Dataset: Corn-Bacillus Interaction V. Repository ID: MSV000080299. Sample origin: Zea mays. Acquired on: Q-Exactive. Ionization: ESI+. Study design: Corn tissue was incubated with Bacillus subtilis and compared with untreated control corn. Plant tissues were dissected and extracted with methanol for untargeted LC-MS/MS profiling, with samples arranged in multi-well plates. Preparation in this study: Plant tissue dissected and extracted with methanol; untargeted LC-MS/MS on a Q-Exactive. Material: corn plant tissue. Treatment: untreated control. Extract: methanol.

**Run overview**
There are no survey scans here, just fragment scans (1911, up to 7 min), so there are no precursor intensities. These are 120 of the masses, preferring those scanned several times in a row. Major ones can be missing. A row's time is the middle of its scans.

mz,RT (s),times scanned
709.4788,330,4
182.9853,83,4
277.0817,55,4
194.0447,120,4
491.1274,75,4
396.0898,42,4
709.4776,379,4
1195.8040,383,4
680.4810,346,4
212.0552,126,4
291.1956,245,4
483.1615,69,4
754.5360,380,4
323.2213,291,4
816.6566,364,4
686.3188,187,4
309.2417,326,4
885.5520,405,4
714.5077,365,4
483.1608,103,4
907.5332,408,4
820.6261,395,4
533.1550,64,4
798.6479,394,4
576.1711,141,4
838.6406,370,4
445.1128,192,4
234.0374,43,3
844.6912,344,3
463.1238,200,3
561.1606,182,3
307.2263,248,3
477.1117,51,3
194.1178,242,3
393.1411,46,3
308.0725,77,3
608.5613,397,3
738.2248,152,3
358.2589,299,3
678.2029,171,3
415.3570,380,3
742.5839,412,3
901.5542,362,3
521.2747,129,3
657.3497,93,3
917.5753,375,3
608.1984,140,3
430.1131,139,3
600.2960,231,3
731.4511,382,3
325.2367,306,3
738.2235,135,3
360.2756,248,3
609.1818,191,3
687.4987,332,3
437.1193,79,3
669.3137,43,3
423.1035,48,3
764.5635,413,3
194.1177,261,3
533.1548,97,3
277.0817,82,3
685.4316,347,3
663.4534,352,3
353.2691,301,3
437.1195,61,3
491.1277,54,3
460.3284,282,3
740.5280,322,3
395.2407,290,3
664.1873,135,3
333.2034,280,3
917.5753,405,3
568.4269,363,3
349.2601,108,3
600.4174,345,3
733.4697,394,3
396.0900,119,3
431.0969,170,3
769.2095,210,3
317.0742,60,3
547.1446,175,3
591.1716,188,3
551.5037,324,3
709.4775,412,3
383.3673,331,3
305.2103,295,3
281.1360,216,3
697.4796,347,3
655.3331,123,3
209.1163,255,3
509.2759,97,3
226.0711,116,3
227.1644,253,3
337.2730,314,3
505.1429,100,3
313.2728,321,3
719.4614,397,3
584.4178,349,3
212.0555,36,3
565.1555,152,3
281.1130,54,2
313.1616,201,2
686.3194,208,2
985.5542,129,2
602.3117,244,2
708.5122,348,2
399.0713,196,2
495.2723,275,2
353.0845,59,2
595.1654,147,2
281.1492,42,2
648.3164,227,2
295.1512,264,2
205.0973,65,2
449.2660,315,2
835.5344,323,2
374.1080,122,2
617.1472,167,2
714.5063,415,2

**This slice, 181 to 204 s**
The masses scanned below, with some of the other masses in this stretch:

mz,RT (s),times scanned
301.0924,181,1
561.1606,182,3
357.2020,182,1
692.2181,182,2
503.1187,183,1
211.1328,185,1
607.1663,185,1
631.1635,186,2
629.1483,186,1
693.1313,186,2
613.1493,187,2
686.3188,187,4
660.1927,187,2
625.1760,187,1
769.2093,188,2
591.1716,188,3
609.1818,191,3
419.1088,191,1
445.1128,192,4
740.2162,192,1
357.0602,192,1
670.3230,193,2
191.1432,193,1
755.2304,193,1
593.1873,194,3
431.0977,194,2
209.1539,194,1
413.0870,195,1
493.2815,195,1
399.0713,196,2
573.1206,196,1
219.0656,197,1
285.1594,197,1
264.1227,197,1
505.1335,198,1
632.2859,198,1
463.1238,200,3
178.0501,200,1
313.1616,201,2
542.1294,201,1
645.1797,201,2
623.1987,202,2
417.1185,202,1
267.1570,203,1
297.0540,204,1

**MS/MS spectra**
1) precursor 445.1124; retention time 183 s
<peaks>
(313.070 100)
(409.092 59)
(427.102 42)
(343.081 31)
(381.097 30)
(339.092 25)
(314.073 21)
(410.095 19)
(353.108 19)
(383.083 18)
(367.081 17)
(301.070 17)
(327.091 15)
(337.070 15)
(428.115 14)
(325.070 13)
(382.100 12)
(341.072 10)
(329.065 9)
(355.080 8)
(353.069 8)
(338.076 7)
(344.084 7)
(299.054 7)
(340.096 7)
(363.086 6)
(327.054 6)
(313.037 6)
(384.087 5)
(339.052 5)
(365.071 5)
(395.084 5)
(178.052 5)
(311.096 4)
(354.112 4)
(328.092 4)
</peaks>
Likely formula C22H20O10 ([M+H]+, ion C22H21O10+). Class: Flavonoids.

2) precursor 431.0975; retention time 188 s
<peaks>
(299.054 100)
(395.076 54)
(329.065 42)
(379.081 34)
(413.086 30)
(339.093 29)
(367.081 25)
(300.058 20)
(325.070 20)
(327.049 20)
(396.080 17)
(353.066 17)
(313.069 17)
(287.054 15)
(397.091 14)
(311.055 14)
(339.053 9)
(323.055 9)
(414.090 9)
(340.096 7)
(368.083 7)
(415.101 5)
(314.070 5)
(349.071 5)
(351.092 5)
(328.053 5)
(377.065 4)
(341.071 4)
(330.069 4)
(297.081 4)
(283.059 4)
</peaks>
The ion is C21H19O10+. Class: Flavonoids. May be an in-source fragment.

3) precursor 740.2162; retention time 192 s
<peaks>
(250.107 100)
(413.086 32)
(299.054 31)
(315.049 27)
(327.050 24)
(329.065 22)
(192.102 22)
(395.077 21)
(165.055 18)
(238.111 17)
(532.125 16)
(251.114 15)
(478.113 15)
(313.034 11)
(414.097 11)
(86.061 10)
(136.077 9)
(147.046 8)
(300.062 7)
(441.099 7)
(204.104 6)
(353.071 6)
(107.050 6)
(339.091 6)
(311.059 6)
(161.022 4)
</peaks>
Likely formula C36H37NO16 ([M+H]+, ion C36H38NO16+).

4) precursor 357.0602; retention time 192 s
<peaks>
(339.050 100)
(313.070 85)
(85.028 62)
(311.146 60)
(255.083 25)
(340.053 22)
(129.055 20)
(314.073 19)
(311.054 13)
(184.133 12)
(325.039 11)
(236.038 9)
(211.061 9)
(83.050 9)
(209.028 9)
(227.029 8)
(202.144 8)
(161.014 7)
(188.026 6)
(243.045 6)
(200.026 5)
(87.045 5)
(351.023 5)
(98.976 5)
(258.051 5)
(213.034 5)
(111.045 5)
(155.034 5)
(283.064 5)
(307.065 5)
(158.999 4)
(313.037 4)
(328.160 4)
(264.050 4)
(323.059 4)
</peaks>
Likely formula C18H12O8 ([M+H]+, ion C18H13O8+).

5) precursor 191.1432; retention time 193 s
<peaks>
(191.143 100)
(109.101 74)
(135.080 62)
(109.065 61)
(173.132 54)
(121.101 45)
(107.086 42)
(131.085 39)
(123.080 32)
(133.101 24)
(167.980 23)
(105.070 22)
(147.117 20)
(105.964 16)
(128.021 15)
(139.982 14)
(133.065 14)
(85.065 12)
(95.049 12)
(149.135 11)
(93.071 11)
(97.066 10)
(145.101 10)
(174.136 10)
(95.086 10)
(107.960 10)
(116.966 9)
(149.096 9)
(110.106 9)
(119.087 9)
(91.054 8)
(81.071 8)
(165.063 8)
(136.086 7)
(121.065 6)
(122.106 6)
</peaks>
The ion is C13H19O+.
Ranked candidates for C13H18O [M+H]+:
  0.36 4-(2,6,6-trimethylcyclohex-2-en-1-ylidene)but-3-en-2-one, CC(=O)C=C=C1C(C)=CCCC1(C)C
  0.07 4-[(E)-but-2-enylidene]-3,5,5-trimethylcyclohex-2-en-1-one, CC=CC=C1C(C)=CC(=O)CC1(C)C
  0.04 4,8,8a-trimethyl-1,4a,5,6-tetrahydronaphthalen-2-one, CC1=CC(=O)CC2(C)C(C)=CCCC12
  0.53 something else

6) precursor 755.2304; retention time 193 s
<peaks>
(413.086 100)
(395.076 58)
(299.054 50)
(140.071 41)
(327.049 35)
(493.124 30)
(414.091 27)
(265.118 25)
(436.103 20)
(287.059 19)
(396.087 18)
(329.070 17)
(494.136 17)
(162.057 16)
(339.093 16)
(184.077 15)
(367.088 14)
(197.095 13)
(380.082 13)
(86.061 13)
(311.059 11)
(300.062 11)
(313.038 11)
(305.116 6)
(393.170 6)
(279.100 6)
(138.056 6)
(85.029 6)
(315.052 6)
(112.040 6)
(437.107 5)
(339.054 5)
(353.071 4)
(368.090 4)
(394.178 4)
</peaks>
By mass alone: 140.071 C7H10NO2+, 112.040 C5H6NO2+.

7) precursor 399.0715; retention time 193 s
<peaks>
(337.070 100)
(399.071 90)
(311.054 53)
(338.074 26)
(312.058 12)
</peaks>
Tentative formulas, best first: C18H15ClF3N2O3+, score 0.49; C17H15F3N2O4P+, score 0.47.

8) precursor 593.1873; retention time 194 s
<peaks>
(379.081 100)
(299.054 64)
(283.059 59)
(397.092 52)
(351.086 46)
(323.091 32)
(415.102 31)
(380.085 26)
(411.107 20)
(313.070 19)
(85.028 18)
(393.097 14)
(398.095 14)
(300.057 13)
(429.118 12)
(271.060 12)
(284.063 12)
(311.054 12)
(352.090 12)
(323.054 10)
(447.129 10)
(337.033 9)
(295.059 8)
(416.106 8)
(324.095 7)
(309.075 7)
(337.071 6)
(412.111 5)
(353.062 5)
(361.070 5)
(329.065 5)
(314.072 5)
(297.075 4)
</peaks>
Likely formula C28H32O14 ([M+H]+, ion C28H33O14+).

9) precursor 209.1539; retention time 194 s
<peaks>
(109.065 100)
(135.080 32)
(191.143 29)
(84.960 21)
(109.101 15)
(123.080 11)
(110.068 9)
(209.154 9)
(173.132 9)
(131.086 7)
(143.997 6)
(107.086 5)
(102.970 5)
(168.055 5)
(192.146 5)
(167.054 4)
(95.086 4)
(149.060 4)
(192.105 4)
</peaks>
Likely formula C13H20O2 ([M+H]+, ion C13H21O2+).

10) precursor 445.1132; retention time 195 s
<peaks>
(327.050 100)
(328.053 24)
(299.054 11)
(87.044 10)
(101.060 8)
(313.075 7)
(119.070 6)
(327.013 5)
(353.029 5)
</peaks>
The ion is C22H21O10+. This ion alone may not settle the call.

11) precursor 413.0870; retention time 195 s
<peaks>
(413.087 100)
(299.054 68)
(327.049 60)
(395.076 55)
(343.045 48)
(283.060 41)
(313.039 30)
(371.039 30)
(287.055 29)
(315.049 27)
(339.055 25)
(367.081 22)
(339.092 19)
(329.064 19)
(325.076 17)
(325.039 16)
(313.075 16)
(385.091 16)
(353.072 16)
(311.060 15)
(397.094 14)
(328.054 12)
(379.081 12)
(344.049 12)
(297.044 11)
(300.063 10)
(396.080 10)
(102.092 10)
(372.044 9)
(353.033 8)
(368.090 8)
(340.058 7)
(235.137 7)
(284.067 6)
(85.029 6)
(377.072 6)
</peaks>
Likely formula C21H16O9 ([M+H]+, ion C21H17O9+). This scan alone may not settle the call.

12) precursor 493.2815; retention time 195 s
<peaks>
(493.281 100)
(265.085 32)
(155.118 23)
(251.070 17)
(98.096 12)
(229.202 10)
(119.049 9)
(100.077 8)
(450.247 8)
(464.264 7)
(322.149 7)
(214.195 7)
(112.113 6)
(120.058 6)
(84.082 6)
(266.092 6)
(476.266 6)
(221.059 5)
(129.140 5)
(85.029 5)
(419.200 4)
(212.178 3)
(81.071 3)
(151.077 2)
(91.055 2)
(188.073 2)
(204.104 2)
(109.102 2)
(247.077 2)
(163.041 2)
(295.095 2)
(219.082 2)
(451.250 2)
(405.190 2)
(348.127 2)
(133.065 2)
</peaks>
Tentatively O=C1C2c3cc(ccc3OC2c2ccc(O)cc2)C2CC(O)=NCCCN1CCCCNCCCN2 or a related isomer (C28H36N4O4, [M+H]+). Class: 2-arylbenzofuran flavonoids.
Ranked candidates for C28H36N4O4 [M+H]+:
  0.37 O=C1C2c3cc(ccc3OC2c2ccc(O)cc2)C2CC(O)=NCCCN1CCCCNCCCN2
  0.08 O=C1CC2NCCCCNCCCN(CCCN1)C(=O)C1c3cc2ccc3OC1c1ccc(O)cc1
  0.08 O=C1CC2NCCCNCCCCN(CCCN1)C(=O)C=Cc1ccc(O)c(c1)Oc1ccc2cc1
  0.06 O=C1CC2NCCCNCCCCN(CCCN1)C(=O)C1c3c(cccc32)OC1c1ccc(O)cc1
  0.41 something else

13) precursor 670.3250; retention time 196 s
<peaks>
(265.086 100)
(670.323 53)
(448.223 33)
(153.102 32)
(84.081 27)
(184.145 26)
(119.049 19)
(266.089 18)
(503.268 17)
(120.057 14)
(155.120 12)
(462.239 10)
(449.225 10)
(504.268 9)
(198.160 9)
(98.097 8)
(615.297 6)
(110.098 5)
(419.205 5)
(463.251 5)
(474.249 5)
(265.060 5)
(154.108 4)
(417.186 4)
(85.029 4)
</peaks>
By mass alone: 98.097 C6H12N+, 84.081 C5H10N+.

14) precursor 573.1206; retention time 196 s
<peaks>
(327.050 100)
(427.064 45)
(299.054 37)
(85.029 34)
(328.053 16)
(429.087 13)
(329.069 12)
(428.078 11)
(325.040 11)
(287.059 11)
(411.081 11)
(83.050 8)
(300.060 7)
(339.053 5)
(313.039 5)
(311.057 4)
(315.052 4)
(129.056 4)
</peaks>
The ion is C25H26NaO14+. This ion alone may not settle the call.

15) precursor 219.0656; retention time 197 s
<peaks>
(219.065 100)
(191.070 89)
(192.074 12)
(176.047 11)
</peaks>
Likely formula C12H10O4 ([M+H]+, ion C12H11O4+).
Ranked candidates for C12H10O4 [M+H]+:
  0.09 4-hydroxy-7-methoxy-3-methylnaphthalene-1,2-dione, COc1ccc2c(c1)C(=O)C(=O)C(C)=C2O
  0.05 5-hydroxy-2-methoxy-7-methylnaphthalene-1,4-dione, COC1=CC(=O)c2c(O)cc(C)cc2C1=O
  0.04 8-Hydroxy-2-methoxy-6-methyl-1,4-naphthoquinone, COC1=CC(=O)c2cc(C)cc(O)c2C1=O
  0.82 something else

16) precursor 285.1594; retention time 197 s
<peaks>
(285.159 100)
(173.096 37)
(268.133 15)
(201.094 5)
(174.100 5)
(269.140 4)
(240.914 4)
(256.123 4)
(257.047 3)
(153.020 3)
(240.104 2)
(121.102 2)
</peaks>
Best ion formula, uncertain: C17H21N2O2+.

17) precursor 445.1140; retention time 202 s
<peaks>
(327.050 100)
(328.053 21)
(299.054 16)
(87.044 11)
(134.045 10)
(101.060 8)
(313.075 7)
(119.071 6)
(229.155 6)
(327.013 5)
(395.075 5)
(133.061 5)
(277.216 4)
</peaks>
Tentative formulas, best first: C14H25N2O12S+, score 0.12. By mass alone: 119.071 C5H11O3+, 101.060 C5H9O2+, 87.044 C4H7O2+.

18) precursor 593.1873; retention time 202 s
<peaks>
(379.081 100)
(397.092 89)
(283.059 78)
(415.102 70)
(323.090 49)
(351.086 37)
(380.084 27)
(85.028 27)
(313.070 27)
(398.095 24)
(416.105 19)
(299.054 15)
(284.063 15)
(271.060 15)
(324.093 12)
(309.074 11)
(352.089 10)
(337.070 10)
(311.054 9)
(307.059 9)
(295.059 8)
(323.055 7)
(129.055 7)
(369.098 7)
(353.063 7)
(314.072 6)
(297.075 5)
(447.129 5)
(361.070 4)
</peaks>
Likely formula C28H32O14 ([M+H]+, ion C28H33O14+).

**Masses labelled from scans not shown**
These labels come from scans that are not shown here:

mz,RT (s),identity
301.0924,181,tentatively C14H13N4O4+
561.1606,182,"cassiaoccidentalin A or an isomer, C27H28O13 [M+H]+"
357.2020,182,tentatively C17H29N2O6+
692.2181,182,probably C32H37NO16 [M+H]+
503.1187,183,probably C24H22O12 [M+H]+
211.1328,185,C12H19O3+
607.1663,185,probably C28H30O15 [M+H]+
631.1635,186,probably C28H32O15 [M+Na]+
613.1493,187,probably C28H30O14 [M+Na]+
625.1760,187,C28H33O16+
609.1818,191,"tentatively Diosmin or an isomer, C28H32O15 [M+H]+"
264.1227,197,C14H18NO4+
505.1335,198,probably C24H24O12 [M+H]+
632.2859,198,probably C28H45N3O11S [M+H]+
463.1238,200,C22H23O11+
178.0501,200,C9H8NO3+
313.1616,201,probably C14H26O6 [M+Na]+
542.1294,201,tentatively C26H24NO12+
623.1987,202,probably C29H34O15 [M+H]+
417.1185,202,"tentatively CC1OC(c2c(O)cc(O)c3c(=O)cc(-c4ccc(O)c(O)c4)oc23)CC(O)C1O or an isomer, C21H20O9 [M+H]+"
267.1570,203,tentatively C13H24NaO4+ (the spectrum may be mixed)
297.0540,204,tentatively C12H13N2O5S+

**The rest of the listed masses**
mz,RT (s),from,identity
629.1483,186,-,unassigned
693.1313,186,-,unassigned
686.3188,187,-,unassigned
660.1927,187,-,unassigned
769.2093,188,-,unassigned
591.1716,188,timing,probably [M+H-H2O]+ of the molecule that gives 609.1818 (tentatively Diosmin or an isomer)
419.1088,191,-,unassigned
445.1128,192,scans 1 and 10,probably C22H20O10 [M+H]+
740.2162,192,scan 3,probably C36H37NO16 [M+H]+
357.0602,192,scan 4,probably C18H12O8 [M+H]+
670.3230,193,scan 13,unassigned
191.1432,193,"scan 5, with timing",probably [M+H-H2O]+ of the molecule that gives 209.1539 (C13H20O2)
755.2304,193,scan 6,unassigned
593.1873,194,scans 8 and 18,probably C28H32O14 [M+H]+
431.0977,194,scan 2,C21H19O10+
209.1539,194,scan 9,probably C13H20O2 [M+H]+
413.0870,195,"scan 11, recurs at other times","probably C21H16O9 [M+H]+ (perhaps background, or a peak's tail)"
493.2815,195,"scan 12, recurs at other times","tentatively O=C1C2c3cc(ccc3OC2c2ccc(O)cc2)C2CC(O)=NCCCN1CCCCNCCCN2 or an isomer, C28H36N4O4 [M+H]+ (perhaps background, or a peak's tail)"
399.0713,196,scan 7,unassigned
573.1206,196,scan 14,probably C25H26NaO14+
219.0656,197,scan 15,probably C12H10O4 [M+H]+
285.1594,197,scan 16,tentatively C17H21N2O2+
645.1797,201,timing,probably [M+Na]+ of the molecule that gives 623.1987 (C29H34O15)

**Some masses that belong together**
- At 191 s, 2 masses probably come from one molecule, tentatively Diosmin or an isomer (C28H32O15): 609.1818 [M+H]+ and 591.1716 [M+H-H2O]+.
- At 194 s, 2 masses probably come from one molecule, C13H20O2: 209.1539 [M+H]+ and 191.1432 [M+H-H2O]+.
- At 202 s, 2 masses probably come from one molecule, C29H34O15: 623.1987 [M+H]+ and 645.1797 [M+Na]+.